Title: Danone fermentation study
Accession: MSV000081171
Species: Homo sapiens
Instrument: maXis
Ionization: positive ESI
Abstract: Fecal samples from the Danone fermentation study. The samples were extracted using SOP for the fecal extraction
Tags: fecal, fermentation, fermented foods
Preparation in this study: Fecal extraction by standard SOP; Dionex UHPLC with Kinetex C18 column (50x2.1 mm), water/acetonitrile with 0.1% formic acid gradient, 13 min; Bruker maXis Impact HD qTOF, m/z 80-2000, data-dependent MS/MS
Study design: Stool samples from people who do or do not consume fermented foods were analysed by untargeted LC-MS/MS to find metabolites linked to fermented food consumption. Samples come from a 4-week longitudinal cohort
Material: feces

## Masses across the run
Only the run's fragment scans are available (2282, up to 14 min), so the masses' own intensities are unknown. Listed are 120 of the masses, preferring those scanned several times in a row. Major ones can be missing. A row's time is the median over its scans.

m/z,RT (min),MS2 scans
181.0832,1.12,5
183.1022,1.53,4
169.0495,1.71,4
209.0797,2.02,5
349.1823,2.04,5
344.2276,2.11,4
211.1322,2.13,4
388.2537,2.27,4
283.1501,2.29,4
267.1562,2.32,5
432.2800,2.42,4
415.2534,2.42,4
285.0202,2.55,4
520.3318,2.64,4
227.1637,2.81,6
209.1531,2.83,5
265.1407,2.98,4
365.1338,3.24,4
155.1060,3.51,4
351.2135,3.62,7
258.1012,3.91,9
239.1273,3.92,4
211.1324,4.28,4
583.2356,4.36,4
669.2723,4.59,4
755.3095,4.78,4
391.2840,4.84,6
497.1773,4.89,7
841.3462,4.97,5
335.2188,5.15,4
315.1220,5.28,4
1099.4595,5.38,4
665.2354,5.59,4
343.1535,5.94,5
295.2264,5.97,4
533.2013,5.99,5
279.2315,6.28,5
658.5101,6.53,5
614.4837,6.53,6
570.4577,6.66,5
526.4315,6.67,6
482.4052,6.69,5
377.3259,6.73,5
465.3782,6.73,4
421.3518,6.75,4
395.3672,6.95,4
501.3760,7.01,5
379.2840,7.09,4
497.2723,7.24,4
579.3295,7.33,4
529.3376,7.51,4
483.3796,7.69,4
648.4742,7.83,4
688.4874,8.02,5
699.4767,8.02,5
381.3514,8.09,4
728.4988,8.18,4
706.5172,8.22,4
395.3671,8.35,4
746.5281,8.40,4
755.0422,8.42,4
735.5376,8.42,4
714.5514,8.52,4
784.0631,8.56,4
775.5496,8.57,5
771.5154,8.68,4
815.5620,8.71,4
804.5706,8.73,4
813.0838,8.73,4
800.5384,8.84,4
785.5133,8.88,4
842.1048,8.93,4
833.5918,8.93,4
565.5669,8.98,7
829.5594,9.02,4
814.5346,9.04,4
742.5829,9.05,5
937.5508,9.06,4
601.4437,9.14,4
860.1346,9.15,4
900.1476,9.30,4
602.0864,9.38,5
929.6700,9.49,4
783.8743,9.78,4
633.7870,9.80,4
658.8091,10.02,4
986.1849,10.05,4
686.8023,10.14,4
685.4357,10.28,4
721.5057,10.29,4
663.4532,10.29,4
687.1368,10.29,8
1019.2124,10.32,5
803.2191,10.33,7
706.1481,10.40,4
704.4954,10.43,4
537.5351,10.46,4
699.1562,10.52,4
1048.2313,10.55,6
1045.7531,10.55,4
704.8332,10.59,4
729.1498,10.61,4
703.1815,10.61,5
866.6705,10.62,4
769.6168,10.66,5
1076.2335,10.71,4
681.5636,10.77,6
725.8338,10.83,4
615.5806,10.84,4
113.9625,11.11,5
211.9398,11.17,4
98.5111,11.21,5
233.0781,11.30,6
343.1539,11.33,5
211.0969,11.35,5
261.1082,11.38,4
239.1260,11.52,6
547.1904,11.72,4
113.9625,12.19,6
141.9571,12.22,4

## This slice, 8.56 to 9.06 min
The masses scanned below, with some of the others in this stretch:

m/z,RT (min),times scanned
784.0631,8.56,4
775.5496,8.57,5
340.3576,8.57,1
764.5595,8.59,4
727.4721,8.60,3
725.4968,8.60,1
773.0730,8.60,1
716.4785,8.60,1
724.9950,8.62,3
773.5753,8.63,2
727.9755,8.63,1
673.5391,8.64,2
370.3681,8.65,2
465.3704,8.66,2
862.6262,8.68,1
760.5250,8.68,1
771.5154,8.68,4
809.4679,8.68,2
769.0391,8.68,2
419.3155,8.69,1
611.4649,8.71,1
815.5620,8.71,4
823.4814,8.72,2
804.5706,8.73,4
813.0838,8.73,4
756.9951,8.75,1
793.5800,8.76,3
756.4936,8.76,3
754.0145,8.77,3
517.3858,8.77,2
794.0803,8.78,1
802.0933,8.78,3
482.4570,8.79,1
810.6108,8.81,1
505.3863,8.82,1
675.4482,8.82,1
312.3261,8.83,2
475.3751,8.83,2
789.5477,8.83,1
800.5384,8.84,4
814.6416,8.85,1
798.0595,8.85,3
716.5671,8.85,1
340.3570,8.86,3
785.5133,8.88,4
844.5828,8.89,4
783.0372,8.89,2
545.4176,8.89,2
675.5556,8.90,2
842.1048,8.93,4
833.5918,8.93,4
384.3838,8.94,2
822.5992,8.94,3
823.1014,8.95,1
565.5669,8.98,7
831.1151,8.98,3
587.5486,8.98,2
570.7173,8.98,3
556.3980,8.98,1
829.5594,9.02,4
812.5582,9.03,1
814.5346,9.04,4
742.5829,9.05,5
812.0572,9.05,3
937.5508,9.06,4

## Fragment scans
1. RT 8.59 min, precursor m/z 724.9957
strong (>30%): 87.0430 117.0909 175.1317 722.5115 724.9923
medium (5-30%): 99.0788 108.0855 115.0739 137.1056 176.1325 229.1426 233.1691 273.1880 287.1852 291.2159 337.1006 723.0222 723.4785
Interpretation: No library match. No confident formula. Low-mass fragments fit 117.0909 C6H13O2+, 87.0430 C4H7O2+.

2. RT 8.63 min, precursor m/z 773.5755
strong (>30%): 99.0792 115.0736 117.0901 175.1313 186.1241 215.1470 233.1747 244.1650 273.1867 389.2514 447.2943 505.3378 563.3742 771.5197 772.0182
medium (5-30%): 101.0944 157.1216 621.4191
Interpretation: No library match. No confident formula. Low-mass fragments fit 157.1216 C9H17O2+.

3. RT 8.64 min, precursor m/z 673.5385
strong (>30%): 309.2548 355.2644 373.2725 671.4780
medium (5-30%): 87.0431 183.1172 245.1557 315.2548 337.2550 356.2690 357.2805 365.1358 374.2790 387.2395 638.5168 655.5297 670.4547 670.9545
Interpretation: Ion formula C42H73O6+; adduct and structure open. A better scan would help confirm this.

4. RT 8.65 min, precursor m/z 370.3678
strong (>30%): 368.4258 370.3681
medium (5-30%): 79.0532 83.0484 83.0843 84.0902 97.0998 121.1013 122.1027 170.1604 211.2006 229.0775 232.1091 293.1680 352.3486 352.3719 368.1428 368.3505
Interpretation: Ion formula probably C23H48NO2+.

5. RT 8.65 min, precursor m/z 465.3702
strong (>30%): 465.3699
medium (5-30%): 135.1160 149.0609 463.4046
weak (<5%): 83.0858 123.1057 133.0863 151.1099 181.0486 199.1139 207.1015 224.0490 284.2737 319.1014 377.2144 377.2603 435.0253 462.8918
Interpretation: Ion formula probably C30H50NaO2+. A better scan would help confirm this.

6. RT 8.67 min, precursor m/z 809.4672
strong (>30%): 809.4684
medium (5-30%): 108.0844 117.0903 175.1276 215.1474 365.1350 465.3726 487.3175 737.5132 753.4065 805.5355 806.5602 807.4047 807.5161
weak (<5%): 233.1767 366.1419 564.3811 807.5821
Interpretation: Ion formula probably C43H69O14+. A better scan would help confirm this.

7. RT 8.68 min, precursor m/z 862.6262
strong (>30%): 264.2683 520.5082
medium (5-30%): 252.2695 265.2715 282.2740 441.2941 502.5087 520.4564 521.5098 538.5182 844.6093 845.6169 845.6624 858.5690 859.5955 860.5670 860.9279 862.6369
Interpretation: Likely the lipid Hex2Cer 34:1;O2 (C46H87NO13, [M+H]+). Estimated probability 0.86.
Annotated peaks:
- 845.6169: C46H87NO12+•
- 844.6093: C46H86NO12+ (loss of H2O)
- 538.5182: C34H68NO3+
- 520.5082: C34H66NO2+
- 520.4564: C29H62NO6+
- 264.2683: C18H34N+

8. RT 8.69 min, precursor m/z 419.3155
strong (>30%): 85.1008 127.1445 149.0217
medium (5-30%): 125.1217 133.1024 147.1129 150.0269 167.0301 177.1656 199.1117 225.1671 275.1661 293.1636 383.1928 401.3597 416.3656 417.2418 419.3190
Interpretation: Ion formula C26H43O4+; adduct and structure open. A better scan would help confirm this. Much of the strong signal is not assigned to this ion.

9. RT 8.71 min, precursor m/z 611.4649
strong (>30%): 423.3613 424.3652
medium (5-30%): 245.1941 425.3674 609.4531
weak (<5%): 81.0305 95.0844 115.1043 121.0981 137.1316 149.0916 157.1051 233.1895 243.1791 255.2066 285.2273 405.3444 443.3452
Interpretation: Ion C39H63O5+, likely [M+H]+ of C39H62O5; structure open. Estimated probability 0.81. Likely class: Prenol lipids. A better scan would help confirm this.
Annotated peaks:
- 423.3613: C30H47O+ (loss of C9H16O4)
- 233.1895: C16H25O+
- 137.1316: C10H17+
- 95.0844: C7H11+

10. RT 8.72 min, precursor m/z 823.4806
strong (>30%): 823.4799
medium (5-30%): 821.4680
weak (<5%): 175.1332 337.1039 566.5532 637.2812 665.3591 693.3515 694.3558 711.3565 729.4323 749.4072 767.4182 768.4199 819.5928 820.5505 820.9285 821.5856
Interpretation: Ion formula C42H72NaO14+; adduct and structure open. A better scan would help confirm this.

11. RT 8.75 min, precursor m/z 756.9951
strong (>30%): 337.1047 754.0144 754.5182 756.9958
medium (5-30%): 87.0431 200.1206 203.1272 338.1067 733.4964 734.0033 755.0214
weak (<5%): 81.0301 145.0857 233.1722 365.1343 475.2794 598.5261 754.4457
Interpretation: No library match. No confident formula. Low-mass fragments fit 145.0857 C7H13O3+, 87.0431 C4H7O2+.

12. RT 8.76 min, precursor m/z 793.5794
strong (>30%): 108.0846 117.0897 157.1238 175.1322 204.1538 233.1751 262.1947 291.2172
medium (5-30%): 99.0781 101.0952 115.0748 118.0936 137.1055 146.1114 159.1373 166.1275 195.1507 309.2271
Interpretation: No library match. No confident formula. Low-mass fragments fit 159.1373 C9H19O2+.

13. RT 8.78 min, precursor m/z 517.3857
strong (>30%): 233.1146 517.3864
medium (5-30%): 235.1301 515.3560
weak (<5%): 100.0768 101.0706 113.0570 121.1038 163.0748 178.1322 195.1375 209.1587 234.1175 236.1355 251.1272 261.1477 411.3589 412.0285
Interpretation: Ion C30H54NaO5+, likely [M+Na]+ of C30H54O5; structure open. Estimated probability 0.83.
Annotated peaks:
- 517.3864: C30H54NaO5+ precursor
- 251.1272: C14H19O4+
- 235.1301: C12H20NaO3+
- 233.1146: C12H18NaO3+
- 195.1375: C12H19O2+

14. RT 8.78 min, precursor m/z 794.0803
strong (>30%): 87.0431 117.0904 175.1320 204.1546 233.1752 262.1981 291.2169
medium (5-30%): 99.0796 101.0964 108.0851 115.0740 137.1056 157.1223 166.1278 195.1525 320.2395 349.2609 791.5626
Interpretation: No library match. No confident formula. Low-mass fragments fit 157.1223 C9H17O2+, 101.0964 C6H13O+, 87.0431 C4H7O2+.

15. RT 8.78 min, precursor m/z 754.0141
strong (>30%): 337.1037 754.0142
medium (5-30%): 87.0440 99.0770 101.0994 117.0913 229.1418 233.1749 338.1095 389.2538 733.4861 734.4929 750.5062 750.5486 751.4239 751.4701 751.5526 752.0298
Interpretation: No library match. No confident formula. Low-mass fragments fit 117.0913 C6H13O2+, 87.0440 C4H7O2+.

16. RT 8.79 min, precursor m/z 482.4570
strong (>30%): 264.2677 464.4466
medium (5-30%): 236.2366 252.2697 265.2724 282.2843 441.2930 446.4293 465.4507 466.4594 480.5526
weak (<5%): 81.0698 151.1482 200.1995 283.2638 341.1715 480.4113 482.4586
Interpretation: A weak lead: Cer 30:1;O2, C30H59NO3, [M+H]+. Estimated probability 0.60.
Annotated peaks:
- 482.4586: C30H60NO3+ precursor
- 464.4466: C30H58NO2+ (loss of H2O)
- 264.2677: C18H34N+
- 236.2366: C16H30N+

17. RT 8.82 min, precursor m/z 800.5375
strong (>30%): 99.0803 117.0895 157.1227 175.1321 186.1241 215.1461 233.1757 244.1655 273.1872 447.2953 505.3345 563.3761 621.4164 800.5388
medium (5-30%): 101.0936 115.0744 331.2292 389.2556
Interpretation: Ion formula probably C43H79NO10P+. A better scan would help confirm this.

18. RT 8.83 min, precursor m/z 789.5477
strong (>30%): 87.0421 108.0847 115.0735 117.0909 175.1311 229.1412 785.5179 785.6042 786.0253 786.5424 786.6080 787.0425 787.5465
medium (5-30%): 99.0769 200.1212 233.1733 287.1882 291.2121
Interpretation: Ion formula probably C46H77O10+. Much of the strong signal is not assigned to this ion.

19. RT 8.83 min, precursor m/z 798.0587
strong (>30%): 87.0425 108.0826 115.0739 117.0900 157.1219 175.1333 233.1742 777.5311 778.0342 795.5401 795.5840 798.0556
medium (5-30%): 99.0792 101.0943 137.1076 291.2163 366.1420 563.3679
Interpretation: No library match. No confident formula. Low-mass fragments fit 157.1219 C9H17O2+, 137.1076 C8H13N2+.

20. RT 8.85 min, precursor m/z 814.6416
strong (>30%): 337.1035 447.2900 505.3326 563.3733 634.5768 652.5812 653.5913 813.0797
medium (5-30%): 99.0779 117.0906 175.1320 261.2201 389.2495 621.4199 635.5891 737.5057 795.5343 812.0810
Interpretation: Ion formula probably C46H88NO10+.

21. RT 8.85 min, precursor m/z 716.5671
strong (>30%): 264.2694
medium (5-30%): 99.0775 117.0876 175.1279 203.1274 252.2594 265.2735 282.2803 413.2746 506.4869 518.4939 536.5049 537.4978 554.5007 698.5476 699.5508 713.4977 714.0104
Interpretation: Ion formula C40H78NO9+; adduct and structure open.

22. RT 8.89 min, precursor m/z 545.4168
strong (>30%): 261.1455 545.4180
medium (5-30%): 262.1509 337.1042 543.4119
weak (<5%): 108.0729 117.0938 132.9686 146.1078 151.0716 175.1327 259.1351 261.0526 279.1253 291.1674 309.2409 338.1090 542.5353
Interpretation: Ion formula probably C34H57O5+. A better scan would help confirm this.

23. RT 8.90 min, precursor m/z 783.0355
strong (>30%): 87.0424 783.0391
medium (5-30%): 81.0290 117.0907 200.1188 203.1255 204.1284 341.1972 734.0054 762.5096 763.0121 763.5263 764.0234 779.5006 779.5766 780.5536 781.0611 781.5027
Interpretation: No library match. No confident formula. Low-mass fragments fit 117.0907 C6H13O2+.

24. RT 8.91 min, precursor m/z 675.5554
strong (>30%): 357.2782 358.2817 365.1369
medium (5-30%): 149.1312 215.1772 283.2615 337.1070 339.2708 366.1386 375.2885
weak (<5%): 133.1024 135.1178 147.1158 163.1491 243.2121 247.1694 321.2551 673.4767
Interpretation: Ion formula probably C42H75O6+. Estimated probability 0.68.
Annotated peaks:
- 375.2885: C24H39O3+
- 357.2782: C24H37O2+
- 321.2551: C24H33+
- 283.2615: C18H35O2+
- 149.1312: C11H17+
- 147.1158: C11H15+
Candidates for C42H74O6 [M+H]+, with the chance of each:
- CCCCCCC(O)CCCCCCCCCCC(=O)OC1CCC2(C)C(CCC3C2CC(O)C2(C)C(C(C)CCC(=O)O)CCC32)C1 (in silico): 0.07
- CCCCCCC(O)CCCCCCCCCCC(=O)OC1CCC2(C)C(C1)CC(O)C1C2CCC2(C)C(C(C)CCC(=O)O)CCC12 (in silico): 0.04
- none of these: 0.89

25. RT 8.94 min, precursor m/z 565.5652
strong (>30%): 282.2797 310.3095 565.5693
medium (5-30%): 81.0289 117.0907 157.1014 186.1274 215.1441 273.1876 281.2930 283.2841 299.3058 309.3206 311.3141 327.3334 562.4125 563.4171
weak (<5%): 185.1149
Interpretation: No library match. No confident formula. Low-mass fragments fit 157.1014 C12H13+, 117.0907 C6H13O2+.

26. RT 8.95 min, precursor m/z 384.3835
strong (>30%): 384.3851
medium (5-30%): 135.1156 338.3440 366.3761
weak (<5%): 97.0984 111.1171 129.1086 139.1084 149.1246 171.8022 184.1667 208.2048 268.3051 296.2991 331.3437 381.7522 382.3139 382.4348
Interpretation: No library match. No confident formula. Low-mass fragments fit 135.1156 C10H15+, 111.1171 C8H15+.

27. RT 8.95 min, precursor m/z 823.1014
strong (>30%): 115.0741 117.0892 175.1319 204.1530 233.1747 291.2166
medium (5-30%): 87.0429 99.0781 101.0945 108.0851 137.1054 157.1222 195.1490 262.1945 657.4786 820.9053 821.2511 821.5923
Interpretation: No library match. No confident formula. Low-mass fragments fit 157.1222 C9H17O2+, 87.0429 C4H7O2+.

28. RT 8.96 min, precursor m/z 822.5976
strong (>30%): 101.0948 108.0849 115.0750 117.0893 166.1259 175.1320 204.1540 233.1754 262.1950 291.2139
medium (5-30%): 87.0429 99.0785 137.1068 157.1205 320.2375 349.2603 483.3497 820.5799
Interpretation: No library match. No confident formula. Low-mass fragments fit 137.1068 C8H13N2+, 115.0750 C6H11O2+, 87.0429 C4H7O2+.

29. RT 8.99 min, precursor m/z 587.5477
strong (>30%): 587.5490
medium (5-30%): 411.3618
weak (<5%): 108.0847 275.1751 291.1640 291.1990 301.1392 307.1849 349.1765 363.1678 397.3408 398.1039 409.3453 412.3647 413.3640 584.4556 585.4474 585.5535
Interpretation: Ion formula C36H72N2NaO2+; adduct and structure open. Another ion of the same compound would help confirm this.

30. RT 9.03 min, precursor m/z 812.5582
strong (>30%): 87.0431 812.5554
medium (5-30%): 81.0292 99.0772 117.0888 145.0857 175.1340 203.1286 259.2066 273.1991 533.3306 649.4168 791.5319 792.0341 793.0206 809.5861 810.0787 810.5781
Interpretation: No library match. No confident formula. Low-mass fragments fit 145.0857 C7H13O3+, 87.0431 C4H7O2+.

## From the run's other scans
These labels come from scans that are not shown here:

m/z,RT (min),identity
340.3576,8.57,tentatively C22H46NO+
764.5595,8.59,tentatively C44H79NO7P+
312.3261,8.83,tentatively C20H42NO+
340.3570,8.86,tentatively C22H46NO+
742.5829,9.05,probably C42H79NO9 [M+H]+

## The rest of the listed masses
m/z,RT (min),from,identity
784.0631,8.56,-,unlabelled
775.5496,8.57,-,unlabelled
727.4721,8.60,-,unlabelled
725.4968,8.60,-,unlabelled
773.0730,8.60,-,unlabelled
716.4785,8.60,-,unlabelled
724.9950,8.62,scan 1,unlabelled
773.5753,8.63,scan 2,unlabelled
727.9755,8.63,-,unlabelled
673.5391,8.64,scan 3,probably C42H73O6+
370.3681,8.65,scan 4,tentatively C23H48NO2+
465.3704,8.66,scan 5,tentatively C30H50NaO2+
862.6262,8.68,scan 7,"likely Hex2Cer 34:1;O2, C46H87NO13 [M+H]+"
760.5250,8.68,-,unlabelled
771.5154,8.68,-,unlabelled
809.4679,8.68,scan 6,tentatively C43H69O14+
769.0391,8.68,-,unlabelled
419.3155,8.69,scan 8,probably C26H43O4+ (the spectrum may be mixed)
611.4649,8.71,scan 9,probably C39H62O5 [M+H]+
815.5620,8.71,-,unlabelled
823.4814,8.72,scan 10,probably C42H72NaO14+
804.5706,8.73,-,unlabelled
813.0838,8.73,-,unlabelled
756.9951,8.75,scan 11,unlabelled
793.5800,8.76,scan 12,unlabelled
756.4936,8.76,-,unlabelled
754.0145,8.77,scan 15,unlabelled
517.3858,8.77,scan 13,probably C30H54O5 [M+Na]+
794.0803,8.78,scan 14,unlabelled
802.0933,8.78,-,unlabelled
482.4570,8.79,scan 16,"tentatively Cer 30:1;O2, C30H59NO3 [M+H]+"
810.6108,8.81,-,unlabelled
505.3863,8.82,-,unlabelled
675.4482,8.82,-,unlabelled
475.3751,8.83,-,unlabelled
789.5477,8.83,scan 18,tentatively C46H77O10+ (the spectrum may be mixed)
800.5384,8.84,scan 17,tentatively C43H79NO10P+
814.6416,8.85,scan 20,tentatively C46H88NO10+
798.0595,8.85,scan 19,unlabelled
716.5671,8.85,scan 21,probably C40H78NO9+
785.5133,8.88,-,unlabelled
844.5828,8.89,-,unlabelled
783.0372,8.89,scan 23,unlabelled
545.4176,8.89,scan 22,tentatively C34H57O5+
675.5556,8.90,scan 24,tentatively C42H75O6+
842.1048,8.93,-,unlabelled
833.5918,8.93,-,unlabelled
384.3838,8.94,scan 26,unlabelled
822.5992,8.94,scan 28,unlabelled
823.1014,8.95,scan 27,unlabelled
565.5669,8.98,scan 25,unlabelled
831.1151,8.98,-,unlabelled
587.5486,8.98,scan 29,probably C36H72N2NaO2+
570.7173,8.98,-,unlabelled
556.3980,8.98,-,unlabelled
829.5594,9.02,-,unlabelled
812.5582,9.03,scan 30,unlabelled
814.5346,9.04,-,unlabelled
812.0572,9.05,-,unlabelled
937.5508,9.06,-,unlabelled